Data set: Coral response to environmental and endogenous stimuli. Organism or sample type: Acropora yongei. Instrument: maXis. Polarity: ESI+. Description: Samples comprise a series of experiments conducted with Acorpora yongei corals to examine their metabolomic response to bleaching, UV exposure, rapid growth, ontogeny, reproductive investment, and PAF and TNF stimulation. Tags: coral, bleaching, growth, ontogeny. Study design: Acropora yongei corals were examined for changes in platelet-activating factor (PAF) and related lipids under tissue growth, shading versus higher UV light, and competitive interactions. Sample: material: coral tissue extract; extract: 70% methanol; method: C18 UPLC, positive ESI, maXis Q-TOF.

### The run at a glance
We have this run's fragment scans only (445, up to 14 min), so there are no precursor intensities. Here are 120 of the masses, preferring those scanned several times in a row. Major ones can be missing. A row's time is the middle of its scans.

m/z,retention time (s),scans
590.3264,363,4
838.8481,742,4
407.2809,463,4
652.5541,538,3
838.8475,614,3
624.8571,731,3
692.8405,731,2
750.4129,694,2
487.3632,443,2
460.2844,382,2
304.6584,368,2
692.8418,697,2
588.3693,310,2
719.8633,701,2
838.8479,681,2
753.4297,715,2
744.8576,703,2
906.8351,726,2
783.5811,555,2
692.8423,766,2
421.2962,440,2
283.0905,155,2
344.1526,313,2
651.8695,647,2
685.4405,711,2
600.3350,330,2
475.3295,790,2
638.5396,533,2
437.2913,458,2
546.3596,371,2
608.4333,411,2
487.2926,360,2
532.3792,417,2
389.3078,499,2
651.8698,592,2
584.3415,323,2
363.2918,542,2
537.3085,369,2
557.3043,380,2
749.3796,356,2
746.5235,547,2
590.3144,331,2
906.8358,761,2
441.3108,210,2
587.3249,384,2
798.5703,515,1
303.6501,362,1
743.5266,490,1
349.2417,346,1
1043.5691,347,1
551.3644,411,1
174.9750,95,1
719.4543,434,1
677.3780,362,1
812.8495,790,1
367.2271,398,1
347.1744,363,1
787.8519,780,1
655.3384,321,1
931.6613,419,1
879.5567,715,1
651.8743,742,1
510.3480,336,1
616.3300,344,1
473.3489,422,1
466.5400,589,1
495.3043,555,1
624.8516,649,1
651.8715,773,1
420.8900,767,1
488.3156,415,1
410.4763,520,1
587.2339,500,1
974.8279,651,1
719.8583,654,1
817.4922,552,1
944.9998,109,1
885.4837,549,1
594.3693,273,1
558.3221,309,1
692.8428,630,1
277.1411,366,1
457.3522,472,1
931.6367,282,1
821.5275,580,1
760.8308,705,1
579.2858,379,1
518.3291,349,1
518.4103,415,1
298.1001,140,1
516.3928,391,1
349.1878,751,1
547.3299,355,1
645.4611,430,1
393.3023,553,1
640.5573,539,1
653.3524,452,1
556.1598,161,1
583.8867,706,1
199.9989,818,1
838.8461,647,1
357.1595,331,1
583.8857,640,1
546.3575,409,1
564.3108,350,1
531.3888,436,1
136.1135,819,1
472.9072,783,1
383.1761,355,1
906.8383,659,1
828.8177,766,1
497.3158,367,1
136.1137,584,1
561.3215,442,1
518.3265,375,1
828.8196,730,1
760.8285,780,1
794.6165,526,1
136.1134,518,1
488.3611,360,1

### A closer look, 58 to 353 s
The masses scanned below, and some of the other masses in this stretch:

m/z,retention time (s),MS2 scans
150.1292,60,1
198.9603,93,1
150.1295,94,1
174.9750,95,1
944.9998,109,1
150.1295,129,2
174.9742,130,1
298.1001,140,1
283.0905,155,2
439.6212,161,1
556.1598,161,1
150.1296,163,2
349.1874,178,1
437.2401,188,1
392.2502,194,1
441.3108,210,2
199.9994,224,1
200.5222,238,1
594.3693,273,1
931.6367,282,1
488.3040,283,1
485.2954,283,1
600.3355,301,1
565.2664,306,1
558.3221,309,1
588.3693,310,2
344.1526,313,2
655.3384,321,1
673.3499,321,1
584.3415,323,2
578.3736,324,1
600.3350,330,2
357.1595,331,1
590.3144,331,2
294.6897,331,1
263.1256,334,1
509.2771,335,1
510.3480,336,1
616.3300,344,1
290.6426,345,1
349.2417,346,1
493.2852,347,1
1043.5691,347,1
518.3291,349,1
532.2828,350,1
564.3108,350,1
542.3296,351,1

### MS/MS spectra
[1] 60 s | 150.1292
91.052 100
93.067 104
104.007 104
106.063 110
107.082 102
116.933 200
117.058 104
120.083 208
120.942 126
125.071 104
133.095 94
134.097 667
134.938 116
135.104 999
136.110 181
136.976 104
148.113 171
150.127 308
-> Ion formula probably C10H16N+.
Peak assignments:
- 150.127 = precursor
- 134.097 = C9H12N+ loss of CH4
- 106.063 = C7H8N+ loss of C3H8

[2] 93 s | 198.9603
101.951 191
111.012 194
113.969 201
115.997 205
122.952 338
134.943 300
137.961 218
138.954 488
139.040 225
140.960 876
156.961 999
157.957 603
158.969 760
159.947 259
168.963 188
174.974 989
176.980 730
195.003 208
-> Reads as inorganic or metal-containing ion. This scan alone may not settle the call.

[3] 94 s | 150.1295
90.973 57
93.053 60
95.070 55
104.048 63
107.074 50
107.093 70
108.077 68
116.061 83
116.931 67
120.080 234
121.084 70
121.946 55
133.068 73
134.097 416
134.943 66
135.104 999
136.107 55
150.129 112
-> Ion formula probably C10H16N+. This scan alone may not settle the call.
Peak assignments:
- 150.129 = precursor
- 134.097 = C9H12N+ loss of CH4
- 120.080 = C8H10N+ loss of C2H6

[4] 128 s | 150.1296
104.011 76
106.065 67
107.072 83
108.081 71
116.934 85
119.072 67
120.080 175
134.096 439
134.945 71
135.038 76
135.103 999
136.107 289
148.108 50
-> Ion formula probably C10H16N+.
Peak assignments:
- 134.096 = C9H12N+ loss of CH4
- 120.080 = C8H10N+ loss of C2H6
- 108.081 = C7H10N+ loss of C3H6
- 106.065 = C7H8N+ loss of C3H8

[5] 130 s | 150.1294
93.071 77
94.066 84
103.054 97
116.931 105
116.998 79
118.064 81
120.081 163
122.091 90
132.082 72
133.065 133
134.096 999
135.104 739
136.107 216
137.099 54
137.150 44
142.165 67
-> Composition C10H16N+; not identified further. This scan alone may not settle the call.
Peak assignments:
- 134.096 = C9H12N+ loss of CH4
- 120.081 = C8H10N+ loss of C2H6
- 94.066 = C6H8N+ loss of C4H8
- 93.071 = C7H9+ loss of C3H7N

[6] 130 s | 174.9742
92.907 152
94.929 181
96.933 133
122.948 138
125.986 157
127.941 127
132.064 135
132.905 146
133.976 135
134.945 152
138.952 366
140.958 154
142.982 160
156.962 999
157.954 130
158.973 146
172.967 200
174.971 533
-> Reads as inorganic or metal-containing ion. This scan alone may not settle the call.

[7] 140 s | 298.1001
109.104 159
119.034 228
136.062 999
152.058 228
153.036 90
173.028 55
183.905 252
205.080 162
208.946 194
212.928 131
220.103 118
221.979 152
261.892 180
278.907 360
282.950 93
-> Ion formula probably C11H16N5O3S+. This scan alone may not settle the call.

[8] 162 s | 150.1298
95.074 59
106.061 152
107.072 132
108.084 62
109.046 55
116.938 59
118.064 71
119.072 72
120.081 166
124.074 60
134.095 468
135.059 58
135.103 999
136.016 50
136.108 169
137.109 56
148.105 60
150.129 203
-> Ion formula probably C10H16N+. This scan alone may not settle the call.
Peak assignments:
- 150.129 = precursor
- 134.095 = C9H12N+ loss of CH4
- 120.081 = C8H10N+ loss of C2H6

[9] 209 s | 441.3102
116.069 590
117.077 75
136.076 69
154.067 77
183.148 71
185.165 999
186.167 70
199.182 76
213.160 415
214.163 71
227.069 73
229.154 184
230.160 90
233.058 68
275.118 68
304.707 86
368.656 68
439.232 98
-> C22H41N4O5+; most likely C22H40N4O5 as [M+H]+. No structure assigned. This scan alone may not settle the call.
Peak assignments:
- 229.154 = C11H21N2O3+
- 213.160 = C11H21N2O2+
- 199.182 = C11H23N2O+
- 185.165 = C10H21N2O+
- 183.148 = C10H19N2O+
- 154.067 = C11H8N+
- 136.076 = C8H10NO+

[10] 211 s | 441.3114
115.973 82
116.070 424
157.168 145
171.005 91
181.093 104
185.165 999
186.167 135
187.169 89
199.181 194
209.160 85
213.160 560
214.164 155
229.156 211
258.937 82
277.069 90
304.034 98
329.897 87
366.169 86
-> C22H41N4O5+; most likely C22H40N4O5 as [M+H]+. No structure assigned. This scan alone may not settle the call.
Peak assignments:
- 213.160 = C11H21N2O2+
- 209.160 = C7H21N4O3+
- 199.181 = C11H23N2O+
- 185.165 = C10H21N2O+
- 181.093 = C4H13N4O4+
- 171.005 = C5H3N2O5+
- 116.070 = C5H10NO2+

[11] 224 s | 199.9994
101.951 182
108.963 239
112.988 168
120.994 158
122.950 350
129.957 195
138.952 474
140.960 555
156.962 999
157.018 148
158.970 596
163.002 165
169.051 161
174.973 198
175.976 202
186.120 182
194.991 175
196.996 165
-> Reads as inorganic or metal-containing ion. This scan alone may not settle the call.

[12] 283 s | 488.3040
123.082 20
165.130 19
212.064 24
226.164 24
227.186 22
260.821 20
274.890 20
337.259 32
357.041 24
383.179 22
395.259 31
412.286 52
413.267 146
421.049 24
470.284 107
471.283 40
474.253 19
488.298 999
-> Ion formula probably C26H43NNaO6+. This scan alone may not settle the call.
Peak assignments:
- 488.298 = precursor
- 470.284 = C26H41NNaO5+ loss of H2O
- 413.267 = C24H38NaO4+ loss of C2H5NO2
- 337.259 = C17H37O6+
- 123.082 = C8H11O+
Chance of each structure for C26H43NO6 [M+Na]+:
- glycocholic acid, CC(CCC(=O)NCC(=O)O)C1CCC2C3C(O)CC4CC(O)CCC4(C)C3CC(O)C12C 0.04
- CC(CCC(=O)O)C1CCC2C3C(O)CC4CC(OC(=O)CN)CCC4(C)C3CC(O)C12C 0.03
- CC(CCC(=O)NCC(=O)O)C1CCC2C3CC(O)C4CC(O)CCC4(C)C3CC(O)C12C 0.03
- something else 0.90

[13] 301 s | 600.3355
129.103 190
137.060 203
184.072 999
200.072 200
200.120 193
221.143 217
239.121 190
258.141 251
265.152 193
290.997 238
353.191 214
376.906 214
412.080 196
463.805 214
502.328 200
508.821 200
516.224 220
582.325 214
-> Ion formula probably C30H51NO9P+. This scan alone may not settle the call.
Peak assignments:
- 582.325 = C30H49NO8P+ loss of H2O
- 502.328 = C26H49NO6P+ loss of C4H2O3
- 353.191 = C19H30O4P+
- 200.072 = C12H10NO2+
- 184.072 = C5H15NO4P+
- 137.060 = C8H9O2+

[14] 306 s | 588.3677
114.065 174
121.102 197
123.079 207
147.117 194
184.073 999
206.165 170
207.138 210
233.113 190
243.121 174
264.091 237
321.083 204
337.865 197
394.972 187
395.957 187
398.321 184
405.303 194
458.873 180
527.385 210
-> Ion formula probably C30H55NO8P+. This scan alone may not settle the call.
Peak assignments:
- 243.121 = C12H19O5+
- 207.138 = C13H19O2+
- 184.073 = C5H15NO4P+
- 147.117 = C11H15+
- 123.079 = C8H11O+
- 121.102 = C9H13+

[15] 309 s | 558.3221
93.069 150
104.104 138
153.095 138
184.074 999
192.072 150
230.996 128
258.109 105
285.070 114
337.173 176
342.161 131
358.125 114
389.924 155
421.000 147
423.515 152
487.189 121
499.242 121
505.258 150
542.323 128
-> Ion formula probably C28H49NO8P+. This scan alone may not settle the call.
Peak assignments:
- 499.242 = C25H40O8P+ loss of C3H9N
- 258.109 = C8H21NO6P+
- 93.069 = C7H9+

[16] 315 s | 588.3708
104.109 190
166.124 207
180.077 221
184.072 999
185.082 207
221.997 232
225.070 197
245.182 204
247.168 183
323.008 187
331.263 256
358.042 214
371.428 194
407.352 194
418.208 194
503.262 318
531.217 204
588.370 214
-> Tentatively the lipid PC 22:3 (C30H54NO8P, [M+H]+). This scan alone may not settle the call.
Peak assignments:
- 588.370 = precursor
- 407.352 = C26H47O3+
- 331.263 = C22H35O2+
- 247.168 = C16H23O2+
- 221.997 = C9H5NO4P+
- 185.082 = C9H13O4+
- 184.072 = C5H15NO4P+
- 180.077 = C6H15NO3P+
- 166.124 = C10H16NO+

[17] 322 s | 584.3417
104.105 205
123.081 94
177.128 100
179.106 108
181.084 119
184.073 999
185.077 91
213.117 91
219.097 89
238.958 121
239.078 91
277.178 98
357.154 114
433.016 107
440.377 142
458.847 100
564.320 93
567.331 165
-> Tentatively the lipid PC 22:5 (C30H50NO8P, [M+H]+). This scan alone may not settle the call.
Peak assignments:
- 277.178 = C17H25O3+
- 184.073 = C5H15NO4P+
- 181.084 = C10H13O3+
- 179.106 = C11H15O2+
- 177.128 = C12H17O+
- 123.081 = C8H11O+
- 104.105 = C5H14NO+

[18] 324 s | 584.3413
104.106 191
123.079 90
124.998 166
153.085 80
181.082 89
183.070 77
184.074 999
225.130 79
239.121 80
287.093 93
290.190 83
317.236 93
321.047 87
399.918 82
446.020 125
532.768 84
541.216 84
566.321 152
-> Tentatively the lipid PC 22:4;O (C30H52NO9P, [M+H-H2O]+). This scan alone may not settle the call.
Peak assignments:
- 566.321 = C30H49NO7P+ loss of H2O
- 287.093 = C16H15O5+
- 225.130 = C16H17O+
- 124.998 = C2H6O4P+
- 123.079 = C8H11O+
- 104.106 = C5H14NO+

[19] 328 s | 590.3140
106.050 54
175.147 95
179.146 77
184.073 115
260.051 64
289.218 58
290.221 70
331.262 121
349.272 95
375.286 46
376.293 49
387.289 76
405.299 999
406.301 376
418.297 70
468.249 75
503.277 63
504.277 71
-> Likely the lipid PS 22:3 (C28H48NO10P, [M+H]+). This scan alone may not settle the call.
Peak assignments:
- 503.277 = C25H44O8P+ loss of C3H5NO2
- 468.249 = C24H39NO6P+
- 418.297 = C25H40NO4+
- 405.299 = C25H41O4+
- 387.289 = C25H39O3+
- 376.293 = C20H43NO3P+
- 375.286 = C24H39O3+
- 349.272 = C22H37O3+
- 331.262 = C22H35O2+
- 289.218 = C19H29O2+
- 184.073 = C5H15NO4P+
- 175.147 = C13H19+
- 106.050 = C3H8NO3+

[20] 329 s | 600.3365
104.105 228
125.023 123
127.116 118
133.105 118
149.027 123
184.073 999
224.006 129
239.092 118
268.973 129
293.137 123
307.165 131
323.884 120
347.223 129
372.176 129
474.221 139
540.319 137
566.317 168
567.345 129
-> Ion formula probably C30H51NO9P+. This scan alone may not settle the call.
Peak assignments:
- 474.221 = C22H37NO8P+
- 372.176 = C14H31NO8P+
- 347.223 = C21H31O4+
- 307.165 = C14H28O5P+
- 293.137 = C16H21O5+
- 239.092 = C12H15O5+
- 125.023 = C6H5O3+

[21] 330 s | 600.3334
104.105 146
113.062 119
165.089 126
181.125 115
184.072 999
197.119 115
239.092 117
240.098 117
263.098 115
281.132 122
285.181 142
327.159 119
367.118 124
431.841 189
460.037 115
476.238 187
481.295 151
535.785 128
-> Ion formula probably C30H51NO9P+. This scan alone may not settle the call.
Peak assignments:
- 481.295 = C23H46O8P+
- 476.238 = C22H39NO8P+
- 285.181 = C12H30O5P+
- 240.098 = C8H19NO5P+
- 239.092 = C12H15O5+
- 197.119 = C11H17O3+
- 184.072 = C5H15NO4P+
- 165.089 = C10H13O2+

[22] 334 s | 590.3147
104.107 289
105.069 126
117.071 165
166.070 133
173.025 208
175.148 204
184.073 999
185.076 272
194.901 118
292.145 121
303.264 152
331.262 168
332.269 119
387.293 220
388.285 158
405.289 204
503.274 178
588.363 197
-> C28H49NO10P+; most likely C28H48NO10P as [M+H]+. No structure assigned. This scan alone may not settle the call.
Peak assignments:
- 503.274 = C25H44O8P+ loss of C3H5NO2
- 388.285 = C24H38NO3+
- 387.293 = C25H39O3+
- 331.262 = C22H35O2+
- 184.073 = C5H15NO4P+
- 175.148 = C13H19+
- 166.070 = C5H12NO5+
- 117.071 = C9H9+
- 105.069 = C8H9+
- 104.107 = C5H14NO+
Chance of each structure for C28H48NO10P [M+H]+:
- CCCCCc1oc(C=CCCCCCCCCC(=O)OCC(O)COP(=O)(O)OCC(N)C(=O)O)c(C)c1C (in silico) 0.12
- something else 0.88

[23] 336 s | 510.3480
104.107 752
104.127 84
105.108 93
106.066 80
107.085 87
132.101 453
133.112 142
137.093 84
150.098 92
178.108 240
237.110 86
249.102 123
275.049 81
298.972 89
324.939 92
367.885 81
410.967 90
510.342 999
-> [M+H]+ of C28H47NO7; a weak lead is LDGCC 18:4, CCC=CCC=CCC=CCC=CCCCCC(=O)OCC(O)COC(OCC[N+](C)(C)C)C(=O)[O-] or something close to it. This scan alone may not settle the call.
Peak assignments:
- 510.342 = precursor
- 237.110 = C13H17O4+
- 178.108 = C7H16NO4+
- 132.101 = C6H14NO2+
- 107.085 = C8H11+
- 106.066 = C7H8N+
- 104.107 = C5H14NO+

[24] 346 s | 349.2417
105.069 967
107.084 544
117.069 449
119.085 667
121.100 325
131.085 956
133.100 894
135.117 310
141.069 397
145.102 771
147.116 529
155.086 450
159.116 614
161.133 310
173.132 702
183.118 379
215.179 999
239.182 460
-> Ion formula probably C21H33O4+. This scan alone may not settle the call.
Peak assignments:
- 239.182 = C18H23+
- 215.179 = C16H23+
- 183.118 = C14H15+
- 173.132 = C13H17+
- 161.133 = C12H17+
- 159.116 = C12H15+
- 155.086 = C12H11+
- 147.116 = C11H15+
- 145.102 = C11H13+
- 141.069 = C11H9+
- 135.117 = C10H15+
- 133.100 = C10H13+
- 131.085 = C10H11+
- 121.100 = C9H13+
- 119.085 = C9H11+
- 117.069 = C9H9+
- 107.084 = C8H11+
- 105.069 = C8H9+

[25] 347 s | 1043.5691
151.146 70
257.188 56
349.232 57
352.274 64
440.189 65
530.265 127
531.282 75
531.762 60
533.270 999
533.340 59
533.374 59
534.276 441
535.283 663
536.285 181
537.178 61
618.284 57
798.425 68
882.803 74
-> Ion formula probably C54H84NaO18+. Another ion of the same compound would help confirm this. Some main peaks are unassigned, so the spectrum may be mixed.

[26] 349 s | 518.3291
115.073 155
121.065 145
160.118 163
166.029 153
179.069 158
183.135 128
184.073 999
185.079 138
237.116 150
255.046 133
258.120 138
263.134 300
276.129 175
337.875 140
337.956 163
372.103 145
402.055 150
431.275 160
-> Ion formula probably C26H49NO7P+. This scan alone may not settle the call.

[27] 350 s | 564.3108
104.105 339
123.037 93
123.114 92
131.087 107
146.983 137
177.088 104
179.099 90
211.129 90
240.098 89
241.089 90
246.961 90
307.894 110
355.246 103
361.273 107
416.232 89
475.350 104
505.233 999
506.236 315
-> Tentatively the lipid LPC 20:5 (C28H48NO7P, [M+Na]+).
Peak assignments:
- 505.233 = C25H39NaO7P+ loss of C3H9N
- 416.232 = C22H36NNaO3P+
- 211.129 = C10H20NaO3+
- 177.088 = C9H14NaO2+
- 131.087 = C10H11+
- 104.105 = C5H14NO+

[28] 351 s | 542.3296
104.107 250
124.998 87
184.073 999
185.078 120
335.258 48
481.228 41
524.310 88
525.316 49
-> Comes out with scan 27, and together they fit one molecule, C28H48NO7P, as [M+Na]+ there and [M+H]+ here. Tentatively the lipid LPC 20:5 (C28H48NO7P, [M+H]+).
Peak assignments:
- 524.310 = C28H47NO6P+ loss of H2O
- 335.258 = C21H35O3+
- 184.073 = C5H15NO4P+
- 124.998 = C2H6O4P+
- 104.107 = C5H14NO+

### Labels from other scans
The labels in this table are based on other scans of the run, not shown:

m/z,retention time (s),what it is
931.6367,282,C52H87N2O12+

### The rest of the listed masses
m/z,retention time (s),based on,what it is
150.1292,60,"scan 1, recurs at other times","tentatively C10H16N+ (perhaps background, or a peak's tail)"
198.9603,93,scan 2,probably an inorganic or metal-containing ion
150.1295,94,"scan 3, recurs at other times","tentatively C10H16N+ (perhaps background, or a peak's tail)"
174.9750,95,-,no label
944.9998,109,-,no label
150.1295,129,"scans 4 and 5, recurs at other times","tentatively C10H16N+ (perhaps background, or a peak's tail)"
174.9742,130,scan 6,probably an inorganic or metal-containing ion
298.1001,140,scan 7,tentatively C11H16N5O3S+
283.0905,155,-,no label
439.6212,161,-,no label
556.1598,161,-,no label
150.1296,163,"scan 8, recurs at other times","tentatively C10H16N+ (perhaps background, or a peak's tail)"
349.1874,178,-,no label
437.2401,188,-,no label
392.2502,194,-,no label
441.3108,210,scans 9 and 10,probably C22H40N4O5 [M+H]+
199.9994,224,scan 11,probably an inorganic or metal-containing ion
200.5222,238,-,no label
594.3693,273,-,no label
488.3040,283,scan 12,tentatively C26H43NNaO6+
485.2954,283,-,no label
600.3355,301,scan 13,tentatively C30H51NO9P+
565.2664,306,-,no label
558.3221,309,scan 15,tentatively C28H49NO8P+
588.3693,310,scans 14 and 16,"tentatively PC 22:3, C30H54NO8P [M+H]+"
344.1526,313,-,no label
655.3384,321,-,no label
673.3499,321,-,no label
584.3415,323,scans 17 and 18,"tentatively PC 22:5, C30H50NO8P [M+H]+"
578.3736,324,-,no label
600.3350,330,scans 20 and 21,tentatively C30H51NO9P+
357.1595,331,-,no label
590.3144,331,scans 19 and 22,"likely PS 22:3, C28H48NO10P [M+H]+"
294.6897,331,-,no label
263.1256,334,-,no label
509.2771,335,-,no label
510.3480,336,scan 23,"tentatively LDGCC 18:4 or an isomer, C28H47NO7 [M+H]+"
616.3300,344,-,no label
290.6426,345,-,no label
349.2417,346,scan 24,tentatively C21H33O4+
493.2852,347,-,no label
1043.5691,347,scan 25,tentatively C54H84NaO18+ (the spectrum may be mixed)
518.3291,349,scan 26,tentatively C26H49NO7P+
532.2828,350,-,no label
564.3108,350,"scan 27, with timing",probably [M+Na]+ of the molecule that gives 542.3296 (tentatively LPC 20:5)
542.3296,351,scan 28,"tentatively LPC 20:5, C28H48NO7P [M+H]+"

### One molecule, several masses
- At 351 s, 2 masses probably come from one molecule, tentatively LPC 20:5 (C28H48NO7P): 542.3296 [M+H]+ and 564.3108 [M+Na]+.